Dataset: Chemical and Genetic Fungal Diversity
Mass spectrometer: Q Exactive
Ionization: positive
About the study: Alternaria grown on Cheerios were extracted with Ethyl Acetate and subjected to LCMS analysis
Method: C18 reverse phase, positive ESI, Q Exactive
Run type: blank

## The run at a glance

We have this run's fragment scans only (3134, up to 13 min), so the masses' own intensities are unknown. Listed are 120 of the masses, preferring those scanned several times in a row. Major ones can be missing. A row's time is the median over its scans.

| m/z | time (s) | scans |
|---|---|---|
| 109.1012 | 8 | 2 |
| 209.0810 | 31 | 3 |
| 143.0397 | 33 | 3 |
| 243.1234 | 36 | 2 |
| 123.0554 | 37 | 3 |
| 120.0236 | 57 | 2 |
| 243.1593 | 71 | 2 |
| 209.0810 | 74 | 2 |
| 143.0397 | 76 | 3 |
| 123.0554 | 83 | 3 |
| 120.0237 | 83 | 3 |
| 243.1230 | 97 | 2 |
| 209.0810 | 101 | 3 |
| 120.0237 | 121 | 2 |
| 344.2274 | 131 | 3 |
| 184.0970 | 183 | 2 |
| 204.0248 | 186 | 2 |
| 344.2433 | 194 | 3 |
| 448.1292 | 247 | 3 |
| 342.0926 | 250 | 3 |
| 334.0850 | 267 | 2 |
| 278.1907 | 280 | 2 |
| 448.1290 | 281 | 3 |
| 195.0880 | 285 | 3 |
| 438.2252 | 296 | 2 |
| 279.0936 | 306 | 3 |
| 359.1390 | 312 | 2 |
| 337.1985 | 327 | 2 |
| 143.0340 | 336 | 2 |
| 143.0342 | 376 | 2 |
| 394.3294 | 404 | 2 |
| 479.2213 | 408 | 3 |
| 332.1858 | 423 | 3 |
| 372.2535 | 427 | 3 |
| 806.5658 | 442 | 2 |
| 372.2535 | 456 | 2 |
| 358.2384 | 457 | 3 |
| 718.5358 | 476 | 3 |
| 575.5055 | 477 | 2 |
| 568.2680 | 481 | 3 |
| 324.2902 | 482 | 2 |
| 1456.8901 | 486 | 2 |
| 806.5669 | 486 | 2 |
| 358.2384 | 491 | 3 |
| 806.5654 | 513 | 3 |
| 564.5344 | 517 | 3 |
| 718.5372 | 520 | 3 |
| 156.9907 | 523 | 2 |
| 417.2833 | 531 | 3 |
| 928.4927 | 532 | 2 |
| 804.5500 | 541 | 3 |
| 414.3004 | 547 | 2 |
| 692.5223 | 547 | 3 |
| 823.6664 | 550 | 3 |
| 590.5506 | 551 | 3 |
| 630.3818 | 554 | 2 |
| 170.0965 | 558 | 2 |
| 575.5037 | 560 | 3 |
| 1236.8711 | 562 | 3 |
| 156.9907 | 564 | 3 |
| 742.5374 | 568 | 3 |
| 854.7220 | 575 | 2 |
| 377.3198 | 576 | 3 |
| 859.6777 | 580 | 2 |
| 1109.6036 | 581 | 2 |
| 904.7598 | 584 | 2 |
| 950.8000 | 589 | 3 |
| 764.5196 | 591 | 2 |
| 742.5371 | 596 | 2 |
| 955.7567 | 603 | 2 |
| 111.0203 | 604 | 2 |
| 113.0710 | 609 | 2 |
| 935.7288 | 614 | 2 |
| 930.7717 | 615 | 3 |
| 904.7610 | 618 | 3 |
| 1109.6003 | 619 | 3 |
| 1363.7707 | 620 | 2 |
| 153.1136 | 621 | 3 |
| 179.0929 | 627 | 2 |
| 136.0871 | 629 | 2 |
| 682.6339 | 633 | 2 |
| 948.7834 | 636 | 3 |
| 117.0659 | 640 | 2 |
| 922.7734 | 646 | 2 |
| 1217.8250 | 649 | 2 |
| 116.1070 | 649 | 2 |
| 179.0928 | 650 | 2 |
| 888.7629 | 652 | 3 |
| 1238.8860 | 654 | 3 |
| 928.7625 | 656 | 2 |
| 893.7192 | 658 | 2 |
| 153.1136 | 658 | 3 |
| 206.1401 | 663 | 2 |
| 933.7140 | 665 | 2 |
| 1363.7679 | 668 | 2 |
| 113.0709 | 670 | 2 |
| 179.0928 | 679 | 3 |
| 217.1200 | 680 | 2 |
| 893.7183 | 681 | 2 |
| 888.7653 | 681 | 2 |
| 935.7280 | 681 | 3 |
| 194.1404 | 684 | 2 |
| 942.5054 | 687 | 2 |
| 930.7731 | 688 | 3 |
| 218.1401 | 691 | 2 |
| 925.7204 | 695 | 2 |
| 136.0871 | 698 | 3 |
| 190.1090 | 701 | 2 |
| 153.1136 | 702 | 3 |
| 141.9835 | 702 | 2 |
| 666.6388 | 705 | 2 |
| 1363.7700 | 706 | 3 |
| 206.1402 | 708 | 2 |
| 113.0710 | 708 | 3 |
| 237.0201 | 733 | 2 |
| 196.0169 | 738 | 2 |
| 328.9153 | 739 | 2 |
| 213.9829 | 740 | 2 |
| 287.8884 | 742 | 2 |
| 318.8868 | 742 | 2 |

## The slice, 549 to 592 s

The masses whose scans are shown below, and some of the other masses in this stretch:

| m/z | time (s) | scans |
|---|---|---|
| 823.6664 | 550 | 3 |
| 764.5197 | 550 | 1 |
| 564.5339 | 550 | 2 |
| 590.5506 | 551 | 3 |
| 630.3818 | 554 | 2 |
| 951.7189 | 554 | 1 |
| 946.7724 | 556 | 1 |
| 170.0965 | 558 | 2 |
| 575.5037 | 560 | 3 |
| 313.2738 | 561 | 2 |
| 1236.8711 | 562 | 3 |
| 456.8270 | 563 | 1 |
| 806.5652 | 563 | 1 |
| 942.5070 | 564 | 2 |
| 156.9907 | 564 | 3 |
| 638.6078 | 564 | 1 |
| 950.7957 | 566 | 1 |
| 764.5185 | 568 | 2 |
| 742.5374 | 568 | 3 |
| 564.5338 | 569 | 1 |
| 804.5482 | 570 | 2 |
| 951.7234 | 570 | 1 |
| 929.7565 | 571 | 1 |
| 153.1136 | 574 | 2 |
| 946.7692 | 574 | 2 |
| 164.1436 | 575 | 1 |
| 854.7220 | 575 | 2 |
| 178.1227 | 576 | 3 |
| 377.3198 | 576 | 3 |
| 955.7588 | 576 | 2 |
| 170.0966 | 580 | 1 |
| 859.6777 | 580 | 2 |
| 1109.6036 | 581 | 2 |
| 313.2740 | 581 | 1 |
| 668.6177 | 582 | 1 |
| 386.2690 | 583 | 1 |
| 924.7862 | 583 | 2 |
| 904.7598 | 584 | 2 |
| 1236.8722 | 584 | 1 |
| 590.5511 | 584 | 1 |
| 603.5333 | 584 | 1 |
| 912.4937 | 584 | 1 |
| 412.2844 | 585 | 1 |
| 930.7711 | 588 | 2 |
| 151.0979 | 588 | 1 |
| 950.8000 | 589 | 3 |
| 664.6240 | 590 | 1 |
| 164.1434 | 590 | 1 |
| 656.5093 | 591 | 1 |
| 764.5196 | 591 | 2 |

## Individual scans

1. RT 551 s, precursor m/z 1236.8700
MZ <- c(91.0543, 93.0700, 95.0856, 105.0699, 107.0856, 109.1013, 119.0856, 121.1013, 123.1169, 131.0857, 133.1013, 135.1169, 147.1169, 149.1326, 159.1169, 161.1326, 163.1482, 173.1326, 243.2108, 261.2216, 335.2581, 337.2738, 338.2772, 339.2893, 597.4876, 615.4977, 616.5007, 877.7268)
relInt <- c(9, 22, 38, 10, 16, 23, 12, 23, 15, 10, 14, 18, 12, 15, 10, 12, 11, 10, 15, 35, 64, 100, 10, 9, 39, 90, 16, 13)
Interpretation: Small ions: 173.1326 C13H17+, 163.1482 C12H19+, 161.1326 C12H17+, 159.1169 C12H15+, 149.1326 C11H17+, 147.1169 C11H15+, 135.1169 C10H15+, 133.1013 C10H13+, 131.0857 C10H11+, 123.1169 C9H15+, 121.1013 C9H13+, 119.0856 C9H11+, 109.1013 C8H13+, 107.0856 C8H11+, 105.0699 C8H9+, 95.0856 C7H11+, 93.0700 C7H9+, 91.0543 C7H7+.

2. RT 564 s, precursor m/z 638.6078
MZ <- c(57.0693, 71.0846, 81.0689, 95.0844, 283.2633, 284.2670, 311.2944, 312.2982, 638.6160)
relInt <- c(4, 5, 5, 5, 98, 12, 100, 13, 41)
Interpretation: Composition C40H80NO4+; not identified further. (p = 0.95).
Peaks: 57.0693 C4H9+ | 71.0846 C5H11+ | 283.2633 C18H35O2+ | 311.2944 C20H39O2+ | 638.6160 precursor

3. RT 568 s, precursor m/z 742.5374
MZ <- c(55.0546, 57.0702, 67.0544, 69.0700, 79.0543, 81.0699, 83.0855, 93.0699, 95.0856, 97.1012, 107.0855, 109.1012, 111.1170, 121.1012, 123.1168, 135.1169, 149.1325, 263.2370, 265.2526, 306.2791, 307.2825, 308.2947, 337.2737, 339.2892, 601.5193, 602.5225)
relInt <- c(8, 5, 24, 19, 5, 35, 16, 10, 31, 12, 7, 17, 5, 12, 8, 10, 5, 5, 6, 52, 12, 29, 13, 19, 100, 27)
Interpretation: Level 3: PE 36:3 | C41H76NO8P | [M+H]+.
Peaks: 55.0546 C4H7+ | 57.0702 C4H9+ | 67.0544 C5H7+ | 69.0700 C5H9+ | 79.0543 C6H7+ | 81.0699 C6H9+ | 83.0855 C6H11+ | 93.0699 C7H9+ | 95.0856 C7H11+ | 97.1012 C7H13+ | 107.0855 C8H11+ | 109.1012 C8H13+ | 111.1170 C8H15+ | 121.1012 C9H13+ | 123.1168 C9H15+ | 135.1169 C10H15+ | 149.1325 C11H17+ | 263.2370 C18H31O+ | 265.2526 C18H33O+ | 306.2791 C20H36NO+ | 308.2947 C20H38NO+ | 337.2737 C21H37O3+ | 339.2892 C21H39O3+ | 601.5193 C39H69O4+ (loss of C2H8NO4P)

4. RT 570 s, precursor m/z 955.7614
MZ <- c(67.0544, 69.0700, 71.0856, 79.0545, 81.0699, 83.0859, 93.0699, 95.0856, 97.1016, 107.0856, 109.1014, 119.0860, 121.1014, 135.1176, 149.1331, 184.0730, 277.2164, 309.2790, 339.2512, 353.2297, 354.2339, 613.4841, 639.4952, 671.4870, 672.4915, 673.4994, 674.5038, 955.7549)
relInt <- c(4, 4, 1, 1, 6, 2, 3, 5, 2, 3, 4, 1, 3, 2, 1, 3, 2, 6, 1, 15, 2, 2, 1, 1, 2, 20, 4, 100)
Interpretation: Tentative composition C57H104NaO9+.
Peaks: 67.0544 C5H7+ | 69.0700 C5H9+ | 71.0856 C5H11+ | 79.0545 C6H7+ | 81.0699 C6H9+ | 83.0859 C6H11+ | 93.0699 C7H9+ | 95.0856 C7H11+ | 97.1016 C7H13+ | 107.0856 C8H11+ | 109.1014 C8H13+ | 119.0860 C9H11+ | 121.1014 C9H13+ | 135.1176 C10H15+ | 149.1331 C11H17+ | 277.2164 C18H29O2+ | 309.2790 C20H37O2+ | 339.2512 C18H36NaO4+ | 353.2297 C18H34NaO5+ | 613.4841 C39H65O5+ | 639.4952 C39H68NaO5+ | 671.4870 C39H68NaO7+ | 673.4994 C39H70NaO7+ | 955.7549 precursor

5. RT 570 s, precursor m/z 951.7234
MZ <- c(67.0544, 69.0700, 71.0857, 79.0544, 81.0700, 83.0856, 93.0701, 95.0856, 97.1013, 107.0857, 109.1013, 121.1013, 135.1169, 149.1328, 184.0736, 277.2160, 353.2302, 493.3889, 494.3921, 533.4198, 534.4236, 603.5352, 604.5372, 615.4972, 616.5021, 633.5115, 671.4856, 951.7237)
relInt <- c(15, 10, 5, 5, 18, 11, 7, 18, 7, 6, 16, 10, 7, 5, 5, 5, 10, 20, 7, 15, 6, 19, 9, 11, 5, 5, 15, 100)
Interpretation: Tentative composition C57H100NaO9+.
Peaks: 67.0544 C5H7+ | 69.0700 C5H9+ | 71.0857 C5H11+ | 79.0544 C6H7+ | 81.0700 C6H9+ | 83.0856 C6H11+ | 93.0701 C7H9+ | 95.0856 C7H11+ | 97.1013 C7H13+ | 107.0857 C8H11+ | 109.1013 C8H13+ | 121.1013 C9H13+ | 135.1169 C10H15+ | 149.1328 C11H17+ | 277.2160 C18H29O2+ | 353.2302 C18H34NaO5+ | 493.3889 C30H53O5+ | 603.5352 C39H71O4+ | 633.5115 C39H69O6+ | 671.4856 C39H68NaO7+ | 951.7237 precursor

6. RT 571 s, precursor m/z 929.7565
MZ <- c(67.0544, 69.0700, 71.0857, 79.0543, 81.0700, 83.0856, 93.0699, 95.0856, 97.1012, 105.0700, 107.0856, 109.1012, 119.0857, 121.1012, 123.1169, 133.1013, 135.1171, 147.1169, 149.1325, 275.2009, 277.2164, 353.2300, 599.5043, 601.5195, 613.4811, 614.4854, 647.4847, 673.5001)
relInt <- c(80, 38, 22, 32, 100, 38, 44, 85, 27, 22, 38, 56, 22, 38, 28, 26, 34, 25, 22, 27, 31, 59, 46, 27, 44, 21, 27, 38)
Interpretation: Tentative composition C59H102NaO6+.
Peaks: 67.0544 C5H7+ | 69.0700 C5H9+ | 71.0857 C5H11+ | 79.0543 C6H7+ | 81.0700 C6H9+ | 83.0856 C6H11+ | 93.0699 C7H9+ | 95.0856 C7H11+ | 97.1012 C7H13+ | 105.0700 C8H9+ | 107.0856 C8H11+ | 109.1012 C8H13+ | 119.0857 C9H11+ | 121.1012 C9H13+ | 123.1169 C9H15+ | 133.1013 C10H13+ | 135.1171 C10H15+ | 147.1169 C11H15+ | 149.1325 C11H17+ | 275.2009 C18H27O2+ | 277.2164 C18H29O2+ | 353.2300 C18H34NaO5+ | 599.5043 C39H67O4+ | 601.5195 C39H69O4+

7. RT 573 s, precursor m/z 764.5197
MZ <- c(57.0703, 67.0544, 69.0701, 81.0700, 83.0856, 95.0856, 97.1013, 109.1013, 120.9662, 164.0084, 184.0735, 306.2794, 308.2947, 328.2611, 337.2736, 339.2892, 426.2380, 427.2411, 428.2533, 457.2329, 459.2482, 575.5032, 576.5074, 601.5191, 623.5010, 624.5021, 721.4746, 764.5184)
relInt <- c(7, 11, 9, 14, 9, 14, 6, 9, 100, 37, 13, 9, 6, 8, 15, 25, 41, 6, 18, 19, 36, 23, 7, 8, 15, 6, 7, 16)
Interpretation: Elutes with scan 3, and together they fit one molecule, C41H76NO8P, as [M+H]+ there and [M+Na]+ here. So this ion is probably C41H76NNaO8P+.
Peaks: 57.0703 C4H9+ | 67.0544 C5H7+ | 69.0701 C5H9+ | 81.0700 C6H9+ | 83.0856 C6H11+ | 95.0856 C7H11+ | 97.1013 C7H13+ | 109.1013 C8H13+ | 164.0084 C2H8NNaO4P+ | 306.2794 C20H36NO+ | 308.2947 C20H38NO+ | 328.2611 C20H35NNaO+ | 337.2736 C21H37O3+ | 339.2892 C21H39O3+ | 426.2380 C20H38NNaO5P+ | 428.2533 C20H40NNaO5P+ | 457.2329 C21H39NaO7P+ | 459.2482 C21H41NaO7P+ | 623.5010 C39H68NaO4+ (loss of C2H8NO4P) | 764.5184 precursor

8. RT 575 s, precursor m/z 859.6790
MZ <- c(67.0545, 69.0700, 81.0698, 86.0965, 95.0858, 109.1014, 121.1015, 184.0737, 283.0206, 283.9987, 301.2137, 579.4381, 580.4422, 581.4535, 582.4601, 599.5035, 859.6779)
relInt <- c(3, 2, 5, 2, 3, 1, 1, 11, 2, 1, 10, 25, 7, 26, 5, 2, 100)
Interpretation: Small ions: 95.0858 C7H11+, 86.0965 C5H12N+, 81.0698 C6H9+, 69.0700 C5H9+, 67.0545 C5H7+.

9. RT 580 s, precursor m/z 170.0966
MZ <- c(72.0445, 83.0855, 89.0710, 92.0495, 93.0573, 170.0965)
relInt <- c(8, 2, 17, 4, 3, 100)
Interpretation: Composition C12H12N+; not identified further.

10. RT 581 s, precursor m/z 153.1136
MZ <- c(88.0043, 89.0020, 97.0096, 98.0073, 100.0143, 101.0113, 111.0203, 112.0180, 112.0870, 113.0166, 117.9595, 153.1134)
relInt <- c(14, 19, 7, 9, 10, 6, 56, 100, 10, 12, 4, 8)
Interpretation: Composition C7H13N4+; not identified further. This scan alone may not settle the call. Some main peaks are unassigned, so the spectrum may be mixed.

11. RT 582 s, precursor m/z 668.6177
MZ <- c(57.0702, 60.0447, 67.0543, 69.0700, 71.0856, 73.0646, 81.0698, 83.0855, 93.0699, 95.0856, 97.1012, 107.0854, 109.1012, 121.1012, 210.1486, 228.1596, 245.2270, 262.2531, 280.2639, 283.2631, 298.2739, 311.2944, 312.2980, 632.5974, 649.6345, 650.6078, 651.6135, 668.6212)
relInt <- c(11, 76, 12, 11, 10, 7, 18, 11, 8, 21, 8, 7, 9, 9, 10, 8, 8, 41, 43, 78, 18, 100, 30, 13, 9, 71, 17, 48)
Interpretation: Tentative composition C41H82NO5+. (p = 0.87).
Peaks: 57.0702 C4H9+ | 60.0447 C2H6NO+ | 67.0543 C5H7+ | 69.0700 C5H9+ | 71.0856 C5H11+ | 73.0646 C4H9O+ | 81.0698 C6H9+ | 83.0855 C6H11+ | 93.0699 C7H9+ | 95.0856 C7H11+ | 97.1012 C7H13+ | 107.0854 C8H11+ | 109.1012 C8H13+ | 121.1012 C9H13+ | 210.1486 C12H20NO2+ | 228.1596 C12H22NO3+ | 245.2270 C18H29+ | 262.2531 C18H32N+ | 280.2639 C18H34NO+ | 283.2631 C18H35O2+ | 298.2739 C18H36NO2+ | 311.2944 C20H39O2+ | 632.5974 C41H78NO3+ (loss of 2 H2O) | 650.6078 C41H80NO4+ (loss of H2O) | 668.6212 precursor

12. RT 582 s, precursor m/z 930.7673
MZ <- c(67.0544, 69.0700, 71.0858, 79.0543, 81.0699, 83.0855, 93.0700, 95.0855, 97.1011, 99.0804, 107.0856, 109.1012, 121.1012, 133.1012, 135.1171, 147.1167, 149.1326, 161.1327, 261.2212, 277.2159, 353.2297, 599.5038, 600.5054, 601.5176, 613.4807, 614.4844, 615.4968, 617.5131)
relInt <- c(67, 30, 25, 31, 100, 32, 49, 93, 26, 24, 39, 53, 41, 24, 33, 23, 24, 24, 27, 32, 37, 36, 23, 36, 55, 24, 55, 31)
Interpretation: Tentative composition C57H102NO8+.

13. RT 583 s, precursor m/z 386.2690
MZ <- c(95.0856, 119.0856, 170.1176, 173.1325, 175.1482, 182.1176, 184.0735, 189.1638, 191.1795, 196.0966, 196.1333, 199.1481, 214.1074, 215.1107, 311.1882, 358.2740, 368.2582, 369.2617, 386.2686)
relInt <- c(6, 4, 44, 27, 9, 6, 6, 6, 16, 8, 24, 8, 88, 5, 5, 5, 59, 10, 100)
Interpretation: Ion C24H36NO3+, likely [M+H]+ of C24H35NO3; structure open. (p = 0.92).
Peaks: 95.0856 C7H11+ | 119.0856 C9H11+ | 170.1176 C9H16NO2+ | 173.1325 C13H17+ | 175.1482 C13H19+ | 182.1176 C10H16NO2+ | 189.1638 C14H21+ (loss of C10H15NO3) | 191.1795 C14H23+ (loss of C10H13NO3) | 196.0966 C10H14NO3+ (loss of C14H22) | 196.1333 C11H18NO2+ (loss of C13H18O) | 199.1481 C15H19+ (loss of C9H17NO3) | 358.2740 C23H36NO2+ (loss of CO) | 368.2582 C24H34NO2+ (loss of H2O) | 386.2686 precursor

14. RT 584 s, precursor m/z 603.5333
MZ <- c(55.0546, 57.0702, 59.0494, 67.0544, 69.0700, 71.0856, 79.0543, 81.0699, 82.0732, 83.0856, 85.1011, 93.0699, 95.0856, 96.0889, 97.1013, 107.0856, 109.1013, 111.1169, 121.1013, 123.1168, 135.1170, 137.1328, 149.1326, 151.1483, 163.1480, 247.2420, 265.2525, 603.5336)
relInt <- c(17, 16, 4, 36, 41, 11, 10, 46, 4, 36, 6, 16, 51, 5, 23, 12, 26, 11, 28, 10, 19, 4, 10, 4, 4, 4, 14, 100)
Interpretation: Ion C39H71O4+, likely [M+H-H2O]+ of C39H72O5; structure open. (p = 0.95).
Peaks: 55.0546 C4H7+ | 57.0702 C4H9+ | 59.0494 C3H7O+ | 67.0544 C5H7+ | 69.0700 C5H9+ | 71.0856 C5H11+ | 79.0543 C6H7+ | 81.0699 C6H9+ | 83.0856 C6H11+ | 85.1011 C6H13+ | 93.0699 C7H9+ | 95.0856 C7H11+ | 97.1013 C7H13+ | 107.0856 C8H11+ | 109.1013 C8H13+ | 111.1169 C8H15+ | 121.1013 C9H13+ | 123.1168 C9H15+ | 135.1170 C10H15+ | 137.1328 C10H17+ | 149.1326 C11H17+ | 151.1483 C11H19+ | 163.1480 C12H19+ | 247.2420 C18H31+ | 265.2525 C18H33O+ | 603.5336 precursor

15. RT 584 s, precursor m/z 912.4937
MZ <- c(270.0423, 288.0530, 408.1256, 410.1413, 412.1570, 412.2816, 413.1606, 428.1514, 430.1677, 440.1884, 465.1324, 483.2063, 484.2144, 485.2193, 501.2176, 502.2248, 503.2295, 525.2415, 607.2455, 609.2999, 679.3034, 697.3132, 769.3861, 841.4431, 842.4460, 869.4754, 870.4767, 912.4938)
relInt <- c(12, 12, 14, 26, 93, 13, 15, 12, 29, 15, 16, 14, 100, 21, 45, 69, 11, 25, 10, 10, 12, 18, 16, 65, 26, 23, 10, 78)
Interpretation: Not annotated.

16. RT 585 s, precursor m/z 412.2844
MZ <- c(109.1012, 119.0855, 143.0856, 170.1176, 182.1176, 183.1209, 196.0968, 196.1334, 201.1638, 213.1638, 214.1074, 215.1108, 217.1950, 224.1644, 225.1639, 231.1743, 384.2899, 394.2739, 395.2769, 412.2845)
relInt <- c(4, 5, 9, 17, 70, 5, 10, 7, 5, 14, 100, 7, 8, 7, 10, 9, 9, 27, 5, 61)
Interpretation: Composition C26H38NO3+; not identified further. (p = 0.99). Likely class: Prenol lipids.
Peaks: 109.1012 C8H13+ | 119.0855 C9H11+ | 143.0856 C11H11+ | 170.1176 C9H16NO2+ | 182.1176 C10H16NO2+ | 196.0968 C10H14NO3+ | 196.1334 C11H18NO2+ | 201.1638 C15H21+ | 213.1638 C16H21+ (loss of C10H17NO3) | 217.1950 C16H25+ (loss of C10H13NO3) | 224.1644 C13H22NO2+ (loss of C13H16O) | 225.1639 C17H21+ (loss of C9H17NO3) | 231.1743 C16H23O+ (loss of C10H15NO2) | 384.2899 C25H38NO2+ (loss of CO) | 394.2739 C26H36NO2+ (loss of H2O) | 412.2845 precursor

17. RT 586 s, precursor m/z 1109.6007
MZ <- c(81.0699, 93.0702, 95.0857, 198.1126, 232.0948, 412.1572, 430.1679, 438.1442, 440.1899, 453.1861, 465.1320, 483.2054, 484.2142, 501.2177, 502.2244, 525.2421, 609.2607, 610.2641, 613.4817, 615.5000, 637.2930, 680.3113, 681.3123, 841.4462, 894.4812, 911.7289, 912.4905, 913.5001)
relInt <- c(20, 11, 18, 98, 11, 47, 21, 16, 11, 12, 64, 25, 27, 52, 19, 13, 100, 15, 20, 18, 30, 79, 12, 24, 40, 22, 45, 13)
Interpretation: Small ions: 95.0857 C7H11+, 93.0702 C7H9+, 81.0699 C6H9+.

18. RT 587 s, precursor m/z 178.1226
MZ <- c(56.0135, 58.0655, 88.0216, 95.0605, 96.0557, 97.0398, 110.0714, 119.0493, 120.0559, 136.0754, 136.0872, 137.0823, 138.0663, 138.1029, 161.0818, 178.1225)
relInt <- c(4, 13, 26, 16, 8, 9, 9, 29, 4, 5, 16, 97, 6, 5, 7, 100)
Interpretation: Tentative composition C11H16NO+.

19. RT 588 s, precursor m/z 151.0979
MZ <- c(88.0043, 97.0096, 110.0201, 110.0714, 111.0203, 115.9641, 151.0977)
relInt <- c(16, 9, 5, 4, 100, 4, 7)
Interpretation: Tentative composition C7H11N4+. Another ion of the same compound would help confirm this. Some main peaks are unassigned, so the spectrum may be mixed.

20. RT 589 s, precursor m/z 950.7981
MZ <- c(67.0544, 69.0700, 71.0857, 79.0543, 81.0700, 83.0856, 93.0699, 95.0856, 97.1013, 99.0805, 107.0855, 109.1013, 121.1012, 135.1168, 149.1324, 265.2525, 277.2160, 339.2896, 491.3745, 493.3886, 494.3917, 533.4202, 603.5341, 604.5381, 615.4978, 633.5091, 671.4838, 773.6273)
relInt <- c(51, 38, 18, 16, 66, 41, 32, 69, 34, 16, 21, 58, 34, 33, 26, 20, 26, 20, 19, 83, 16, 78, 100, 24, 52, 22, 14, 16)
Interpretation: Tentative composition C57H108NO9+.
Peaks: 67.0544 C5H7+ | 69.0700 C5H9+ | 71.0857 C5H11+ | 79.0543 C6H7+ | 81.0700 C6H9+ | 83.0856 C6H11+ | 93.0699 C7H9+ | 95.0856 C7H11+ | 97.1013 C7H13+ | 99.0805 C6H11O+ | 107.0855 C8H11+ | 109.1013 C8H13+ | 121.1012 C9H13+ | 135.1168 C10H15+ | 149.1324 C11H17+ | 265.2525 C18H33O+ | 277.2160 C18H29O2+ | 339.2896 C21H39O3+ | 491.3745 C30H51O5+ | 493.3886 C30H53O5+ | 533.4202 C33H57O5+ | 603.5341 C39H71O4+ | 633.5091 C39H69O6+

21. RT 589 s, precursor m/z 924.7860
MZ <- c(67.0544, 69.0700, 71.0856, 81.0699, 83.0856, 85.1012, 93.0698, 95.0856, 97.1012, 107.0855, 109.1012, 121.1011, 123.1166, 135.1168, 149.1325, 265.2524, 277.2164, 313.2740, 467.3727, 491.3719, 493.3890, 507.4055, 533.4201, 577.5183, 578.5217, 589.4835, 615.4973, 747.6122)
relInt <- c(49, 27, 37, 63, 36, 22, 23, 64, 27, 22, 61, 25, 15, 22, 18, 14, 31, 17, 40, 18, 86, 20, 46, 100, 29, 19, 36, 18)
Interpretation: Tentative composition C55H106NO9+. Another ion of the same compound would help confirm this. (p = 0.62).
Peaks: 67.0544 C5H7+ | 69.0700 C5H9+ | 71.0856 C5H11+ | 81.0699 C6H9+ | 83.0856 C6H11+ | 85.1012 C6H13+ | 93.0698 C7H9+ | 95.0856 C7H11+ | 97.1012 C7H13+ | 107.0855 C8H11+ | 109.1012 C8H13+ | 121.1011 C9H13+ | 123.1166 C9H15+ | 135.1168 C10H15+ | 149.1325 C11H17+ | 265.2524 C18H33O+ | 277.2164 C18H29O2+ | 313.2740 C19H37O3+ | 467.3727 C28H51O5+ | 491.3719 C30H51O5+ | 493.3890 C30H53O5+ | 507.4055 C31H55O5+ | 577.5183 C37H69O4+

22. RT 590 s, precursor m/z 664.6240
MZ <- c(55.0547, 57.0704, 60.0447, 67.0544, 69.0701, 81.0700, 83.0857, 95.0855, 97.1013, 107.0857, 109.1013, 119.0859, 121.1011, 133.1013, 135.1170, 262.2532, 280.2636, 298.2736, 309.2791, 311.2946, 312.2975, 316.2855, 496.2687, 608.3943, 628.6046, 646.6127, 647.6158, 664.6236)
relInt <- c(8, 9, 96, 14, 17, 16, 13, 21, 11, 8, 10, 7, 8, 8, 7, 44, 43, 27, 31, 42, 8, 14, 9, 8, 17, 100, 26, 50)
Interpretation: Composition C42H82NO4+; not identified further. (p = 0.98).
Peaks: 55.0547 C4H7+ | 57.0704 C4H9+ | 60.0447 C2H6NO+ | 67.0544 C5H7+ | 69.0701 C5H9+ | 81.0700 C6H9+ | 83.0857 C6H11+ | 95.0855 C7H11+ | 97.1013 C7H13+ | 107.0857 C8H11+ | 109.1013 C8H13+ | 119.0859 C9H11+ | 121.1011 C9H13+ | 133.1013 C10H13+ | 135.1170 C10H15+ | 262.2532 C18H32N+ | 280.2636 C18H34NO+ | 298.2736 C18H36NO2+ | 309.2791 C20H37O2+ | 311.2946 C20H39O2+ | 316.2855 C18H38NO3+ | 628.6046 C42H78NO2+ (loss of 2 H2O) | 646.6127 C42H80NO3+ (loss of H2O) | 664.6236 precursor

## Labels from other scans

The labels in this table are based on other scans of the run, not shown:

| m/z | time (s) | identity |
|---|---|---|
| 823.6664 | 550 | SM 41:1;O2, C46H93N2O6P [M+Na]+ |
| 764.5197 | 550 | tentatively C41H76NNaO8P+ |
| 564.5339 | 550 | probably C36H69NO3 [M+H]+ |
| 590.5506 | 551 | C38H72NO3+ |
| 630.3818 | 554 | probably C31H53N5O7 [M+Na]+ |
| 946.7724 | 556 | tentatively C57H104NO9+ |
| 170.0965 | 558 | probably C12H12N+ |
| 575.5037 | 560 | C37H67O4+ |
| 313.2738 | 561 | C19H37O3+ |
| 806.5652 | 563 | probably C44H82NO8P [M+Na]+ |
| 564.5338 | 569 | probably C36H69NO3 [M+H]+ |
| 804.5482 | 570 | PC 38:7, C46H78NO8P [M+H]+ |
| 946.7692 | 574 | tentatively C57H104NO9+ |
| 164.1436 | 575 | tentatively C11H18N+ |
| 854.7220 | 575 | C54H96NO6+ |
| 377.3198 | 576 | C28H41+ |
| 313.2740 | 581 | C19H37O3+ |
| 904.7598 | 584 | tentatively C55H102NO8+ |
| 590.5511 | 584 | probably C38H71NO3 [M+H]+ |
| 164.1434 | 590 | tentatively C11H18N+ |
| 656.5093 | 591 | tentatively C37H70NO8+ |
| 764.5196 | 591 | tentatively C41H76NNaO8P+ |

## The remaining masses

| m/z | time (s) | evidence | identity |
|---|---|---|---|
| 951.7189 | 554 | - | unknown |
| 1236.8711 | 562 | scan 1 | unknown |
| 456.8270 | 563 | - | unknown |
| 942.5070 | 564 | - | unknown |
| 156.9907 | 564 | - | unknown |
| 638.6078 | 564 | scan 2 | C40H80NO4+ |
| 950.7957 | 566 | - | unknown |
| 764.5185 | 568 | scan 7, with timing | probably [M+Na]+ of the molecule that gives 742.5374 (PE 36:3) |
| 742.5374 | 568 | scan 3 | PE 36:3, C41H76NO8P [M+H]+ |
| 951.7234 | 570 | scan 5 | tentatively C57H100NaO9+ |
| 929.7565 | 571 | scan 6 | tentatively C59H102NaO6+ |
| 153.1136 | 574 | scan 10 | probably C7H13N4+ (the spectrum may be mixed) |
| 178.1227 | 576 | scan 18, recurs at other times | tentatively C11H16NO+ (perhaps background, or a peak's tail) |
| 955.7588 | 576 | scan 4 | tentatively C57H104NaO9+ |
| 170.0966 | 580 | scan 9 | probably C12H12N+ |
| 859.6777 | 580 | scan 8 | unknown |
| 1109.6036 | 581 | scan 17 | unknown |
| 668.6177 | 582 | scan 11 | tentatively C41H82NO5+ |
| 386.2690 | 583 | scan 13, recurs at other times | probably C24H35NO3 [M+H]+ (perhaps background, or a peak's tail) |
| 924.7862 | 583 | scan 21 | tentatively C55H106NO9+ |
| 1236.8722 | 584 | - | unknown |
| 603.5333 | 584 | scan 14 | probably C39H72O5 [M+H-H2O]+ |
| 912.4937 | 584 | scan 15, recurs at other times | unknown (perhaps background, or a peak's tail) |
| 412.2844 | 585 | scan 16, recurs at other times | C26H38NO3+ (perhaps background, or a peak's tail) |
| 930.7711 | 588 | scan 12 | perhaps an isotope peak of C57H102NO8+ |
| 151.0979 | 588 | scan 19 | tentatively C7H11N4+ (the spectrum may be mixed) |
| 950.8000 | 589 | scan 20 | tentatively C57H108NO9+ |
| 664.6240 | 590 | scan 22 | C42H82NO4+ |

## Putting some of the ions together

- At 568 s, 2 masses probably come from one molecule, PE 36:3 (C41H76NO8P): 742.5374 [M+H]+ and 764.5185 [M+Na]+.